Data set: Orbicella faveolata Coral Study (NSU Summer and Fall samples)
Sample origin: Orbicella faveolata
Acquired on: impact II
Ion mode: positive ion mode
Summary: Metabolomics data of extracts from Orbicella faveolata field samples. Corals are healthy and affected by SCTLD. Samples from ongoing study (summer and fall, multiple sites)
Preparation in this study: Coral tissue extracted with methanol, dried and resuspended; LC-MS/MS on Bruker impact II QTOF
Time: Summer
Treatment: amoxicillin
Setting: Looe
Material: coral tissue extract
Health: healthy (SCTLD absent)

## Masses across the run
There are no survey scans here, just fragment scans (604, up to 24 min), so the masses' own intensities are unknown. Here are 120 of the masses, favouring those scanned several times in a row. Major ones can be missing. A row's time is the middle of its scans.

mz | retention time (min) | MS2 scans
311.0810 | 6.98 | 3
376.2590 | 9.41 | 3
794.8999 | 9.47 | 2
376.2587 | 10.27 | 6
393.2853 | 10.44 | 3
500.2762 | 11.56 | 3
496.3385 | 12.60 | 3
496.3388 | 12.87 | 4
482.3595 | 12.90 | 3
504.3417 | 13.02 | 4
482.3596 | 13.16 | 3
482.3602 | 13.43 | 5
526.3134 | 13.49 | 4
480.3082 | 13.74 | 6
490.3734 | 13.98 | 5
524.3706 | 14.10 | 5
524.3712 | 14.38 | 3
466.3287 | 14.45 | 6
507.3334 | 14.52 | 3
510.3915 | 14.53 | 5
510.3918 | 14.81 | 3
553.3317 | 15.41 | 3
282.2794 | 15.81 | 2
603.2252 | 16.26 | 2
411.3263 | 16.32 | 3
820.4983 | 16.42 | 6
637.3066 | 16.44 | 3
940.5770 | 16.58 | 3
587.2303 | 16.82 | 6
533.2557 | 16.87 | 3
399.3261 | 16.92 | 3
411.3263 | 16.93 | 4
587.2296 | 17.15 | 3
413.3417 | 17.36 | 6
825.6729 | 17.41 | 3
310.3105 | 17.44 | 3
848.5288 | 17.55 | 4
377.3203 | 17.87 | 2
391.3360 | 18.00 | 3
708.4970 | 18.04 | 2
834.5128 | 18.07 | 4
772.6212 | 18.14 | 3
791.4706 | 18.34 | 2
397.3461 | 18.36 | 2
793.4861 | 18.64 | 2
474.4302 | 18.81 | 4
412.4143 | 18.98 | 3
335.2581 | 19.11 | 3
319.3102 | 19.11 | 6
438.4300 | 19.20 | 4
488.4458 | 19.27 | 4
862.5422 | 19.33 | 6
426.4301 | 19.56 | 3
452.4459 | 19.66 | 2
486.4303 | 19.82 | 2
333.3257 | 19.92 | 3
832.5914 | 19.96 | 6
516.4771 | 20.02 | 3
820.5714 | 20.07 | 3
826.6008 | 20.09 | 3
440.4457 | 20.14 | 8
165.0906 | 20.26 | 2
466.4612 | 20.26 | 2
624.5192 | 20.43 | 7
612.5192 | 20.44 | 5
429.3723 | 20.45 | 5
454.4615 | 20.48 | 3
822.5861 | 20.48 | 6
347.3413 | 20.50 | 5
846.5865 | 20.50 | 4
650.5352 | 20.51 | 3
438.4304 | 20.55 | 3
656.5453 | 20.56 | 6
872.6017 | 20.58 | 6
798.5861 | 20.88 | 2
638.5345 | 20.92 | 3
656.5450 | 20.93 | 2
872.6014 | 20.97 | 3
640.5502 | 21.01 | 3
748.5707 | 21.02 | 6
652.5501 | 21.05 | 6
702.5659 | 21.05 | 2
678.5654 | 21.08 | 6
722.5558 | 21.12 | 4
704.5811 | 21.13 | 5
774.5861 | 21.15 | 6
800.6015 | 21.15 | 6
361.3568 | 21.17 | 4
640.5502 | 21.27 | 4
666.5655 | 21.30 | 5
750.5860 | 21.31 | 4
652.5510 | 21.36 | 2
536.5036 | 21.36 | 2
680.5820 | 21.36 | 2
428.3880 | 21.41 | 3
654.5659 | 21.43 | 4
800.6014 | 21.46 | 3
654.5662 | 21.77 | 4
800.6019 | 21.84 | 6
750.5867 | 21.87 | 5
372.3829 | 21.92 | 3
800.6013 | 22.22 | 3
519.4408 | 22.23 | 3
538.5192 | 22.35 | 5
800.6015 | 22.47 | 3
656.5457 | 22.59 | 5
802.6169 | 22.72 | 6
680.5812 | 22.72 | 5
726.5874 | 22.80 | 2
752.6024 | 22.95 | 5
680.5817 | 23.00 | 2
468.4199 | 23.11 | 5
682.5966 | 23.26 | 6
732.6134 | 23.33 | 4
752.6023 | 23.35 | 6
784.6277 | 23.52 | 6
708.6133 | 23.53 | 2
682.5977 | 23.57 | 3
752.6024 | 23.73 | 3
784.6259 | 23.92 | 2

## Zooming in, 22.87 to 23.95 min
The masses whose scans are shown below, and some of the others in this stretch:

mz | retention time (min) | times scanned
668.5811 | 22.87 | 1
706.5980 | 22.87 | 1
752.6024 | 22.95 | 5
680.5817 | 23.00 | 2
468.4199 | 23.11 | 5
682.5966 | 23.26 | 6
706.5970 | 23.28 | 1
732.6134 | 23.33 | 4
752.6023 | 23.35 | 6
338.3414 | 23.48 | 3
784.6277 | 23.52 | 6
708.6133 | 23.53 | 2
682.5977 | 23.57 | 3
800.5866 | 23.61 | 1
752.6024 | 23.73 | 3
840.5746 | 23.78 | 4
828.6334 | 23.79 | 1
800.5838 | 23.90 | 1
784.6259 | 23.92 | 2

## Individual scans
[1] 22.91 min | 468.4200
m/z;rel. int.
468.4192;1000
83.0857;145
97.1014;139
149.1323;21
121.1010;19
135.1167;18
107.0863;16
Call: Formula C32H53NO ([M+H]+), rings plus double bonds: 7. No structure assigned.
Fragment ions:
  83.0857 C6H11+
  97.1014 C7H13+
  107.0863 C8H11+
  121.1010 C9H13+
  135.1167 C10H15+
  149.1323 C11H17+
  468.4192 C32H54NO+ (precursor)

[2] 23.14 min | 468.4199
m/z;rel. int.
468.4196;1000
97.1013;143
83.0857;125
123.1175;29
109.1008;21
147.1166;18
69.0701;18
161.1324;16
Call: Level 4: C32H53NO | [M+H]+.
Fragment ions:
  69.0701 C5H9+
  83.0857 C6H11+
  97.1013 C7H13+
  109.1008 C8H13+
  123.1175 C9H15+
  147.1166 C11H15+
  161.1324 C12H17+
  468.4196 C32H54NO+ (precursor)

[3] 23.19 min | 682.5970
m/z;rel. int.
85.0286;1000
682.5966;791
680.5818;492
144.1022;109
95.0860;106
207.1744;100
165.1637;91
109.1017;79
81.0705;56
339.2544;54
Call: Level 4: C41H80NO6+.
Fragment ions:
  81.0705 C6H9+
  85.0286 C4H5O2+
  95.0860 C7H11+
  109.1017 C8H13+
  165.1637 C12H21+
  207.1744 C14H23O+
  339.2544 C20H35O4+
  682.5966 C41H80NO6+ (precursor)

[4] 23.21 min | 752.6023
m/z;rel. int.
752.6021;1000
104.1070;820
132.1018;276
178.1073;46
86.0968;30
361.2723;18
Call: Ion formula probably C44H82NO8+.
Fragment ions:
  104.1070 C5H14NO+
  132.1018 C6H14NO2+
  178.1073 C7H16NO4+
  752.6021 C44H82NO8+ (precursor)

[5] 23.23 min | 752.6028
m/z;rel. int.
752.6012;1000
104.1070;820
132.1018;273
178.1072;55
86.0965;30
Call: Ion formula probably C44H82NO8+.
Fragment ions:
  104.1070 C5H14NO+
  132.1018 C6H14NO2+
  178.1072 C7H16NO4+
  752.6012 C44H82NO8+ (precursor)

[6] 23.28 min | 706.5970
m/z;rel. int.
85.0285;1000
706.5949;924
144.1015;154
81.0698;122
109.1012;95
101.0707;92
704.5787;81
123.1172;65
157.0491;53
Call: Ion formula probably C43H80NO6+. Estimated probability 0.57.
Fragment ions:
  81.0698 C6H9+
  85.0285 C4H5O2+
  109.1012 C8H13+
  123.1172 C9H15+
  144.1015 C7H14NO2+
  157.0491 C7H9O4+
  706.5949 C43H80NO6+ (precursor)

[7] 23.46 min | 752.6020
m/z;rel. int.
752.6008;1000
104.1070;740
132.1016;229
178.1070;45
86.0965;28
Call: Ion formula probably C44H82NO8+.
Fragment ions:
  104.1070 C5H14NO+
  132.1016 C6H14NO2+
  178.1070 C7H16NO4+
  752.6008 C44H82NO8+ (precursor)

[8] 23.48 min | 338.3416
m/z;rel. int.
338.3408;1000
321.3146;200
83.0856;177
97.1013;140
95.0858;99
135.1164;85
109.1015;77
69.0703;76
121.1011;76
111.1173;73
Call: C22H43NO, [M+H]+: FA 22:1 amide or an isomer (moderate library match). (fatty acid amide).
Fragment ions:
  69.0703 C5H9+
  83.0856 C6H11+
  95.0858 C7H11+
  97.1013 C7H13+
  109.1015 C8H13+
  111.1173 C8H15+
  121.1011 C9H13+
  135.1164 C10H15+
  321.3146 C22H41O+
  338.3408 C22H44NO+ (precursor)

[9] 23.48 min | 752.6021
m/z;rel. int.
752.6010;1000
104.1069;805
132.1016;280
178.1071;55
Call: Ion formula probably C44H82NO8+.
Fragment ions:
  104.1069 C5H14NO+
  132.1016 C6H14NO2+
  178.1071 C7H16NO4+
  752.6010 C44H82NO8+ (precursor)

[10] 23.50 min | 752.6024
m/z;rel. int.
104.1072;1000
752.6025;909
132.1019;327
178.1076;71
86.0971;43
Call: Ion formula probably C44H82NO8+.
Fragment ions:
  86.0971 C5H12N+
  104.1072 C5H14NO+
  132.1019 C6H14NO2+
  178.1076 C7H16NO4+
  752.6025 C44H82NO8+ (precursor)

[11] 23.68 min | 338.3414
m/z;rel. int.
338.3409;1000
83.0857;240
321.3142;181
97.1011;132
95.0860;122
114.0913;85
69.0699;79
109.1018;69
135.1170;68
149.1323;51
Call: C22H43NO, [M+H]+: FA 22:1 amide or an isomer (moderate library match). The chain is known only by its carbons and double bonds. Compound class: fatty acid amide.
Fragment ions:
  69.0699 C5H9+
  83.0857 C6H11+
  95.0860 C7H11+
  97.1011 C7H13+
  109.1018 C8H13+
  114.0913 C6H12NO+
  135.1170 C10H15+
  149.1323 C11H17+
  321.3142 C22H41O+
  338.3409 C22H44NO+ (precursor)

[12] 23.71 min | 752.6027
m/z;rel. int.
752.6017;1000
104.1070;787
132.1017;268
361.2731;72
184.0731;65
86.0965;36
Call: Ion formula probably C44H82NO8+.
Fragment ions:
  86.0965 C5H12N+
  104.1070 C5H14NO+
  132.1017 C6H14NO2+
  361.2731 C23H37O3+
  752.6017 C44H82NO8+ (precursor)

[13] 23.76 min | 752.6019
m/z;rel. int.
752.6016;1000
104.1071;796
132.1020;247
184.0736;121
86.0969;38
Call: Ion formula probably C44H82NO8+.
Fragment ions:
  86.0969 C5H12N+
  104.1071 C5H14NO+
  132.1020 C6H14NO2+
  752.6016 C44H82NO8+ (precursor)

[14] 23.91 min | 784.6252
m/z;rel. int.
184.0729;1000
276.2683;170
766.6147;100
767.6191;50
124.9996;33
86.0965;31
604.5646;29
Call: Formula only (level 4): ion C45H87NO7P+; adduct uncertain.
Fragment ions:
  184.0729 C5H15NO4P+
  276.2683 C19H34N+
  766.6147 C45H85NO6P+

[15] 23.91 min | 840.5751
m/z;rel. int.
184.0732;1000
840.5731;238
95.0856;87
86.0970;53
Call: The ion is C46H83NO10P+. Estimated probability 0.91. Likely class: Glycerophospholipids.
Fragment ions:
  86.0970 C5H12N+
  95.0856 C7H11+
  184.0732 C5H15NO4P+
  840.5731 C46H83NO10P+ (precursor)

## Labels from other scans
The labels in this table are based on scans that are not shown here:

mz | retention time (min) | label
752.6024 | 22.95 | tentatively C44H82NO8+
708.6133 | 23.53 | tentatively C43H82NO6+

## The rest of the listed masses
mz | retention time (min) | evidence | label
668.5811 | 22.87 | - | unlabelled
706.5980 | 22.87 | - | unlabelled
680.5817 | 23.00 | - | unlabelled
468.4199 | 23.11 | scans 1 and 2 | probably C32H53NO [M+H]+
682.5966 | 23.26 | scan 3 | C41H80NO6+
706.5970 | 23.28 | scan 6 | tentatively C43H80NO6+
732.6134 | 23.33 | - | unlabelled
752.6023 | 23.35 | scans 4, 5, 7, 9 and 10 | tentatively C44H82NO8+
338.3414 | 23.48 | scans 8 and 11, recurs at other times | tentatively FA 22:1 amide or an isomer, C22H43NO [M+H]+, usually a lab contaminant (perhaps background, or a peak's tail)
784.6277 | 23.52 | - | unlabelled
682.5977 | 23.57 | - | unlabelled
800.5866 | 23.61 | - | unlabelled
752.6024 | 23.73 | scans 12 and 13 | tentatively C44H82NO8+
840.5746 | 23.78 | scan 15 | C46H83NO10P+
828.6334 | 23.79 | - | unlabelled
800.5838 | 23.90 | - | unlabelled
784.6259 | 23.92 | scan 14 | C45H87NO7P+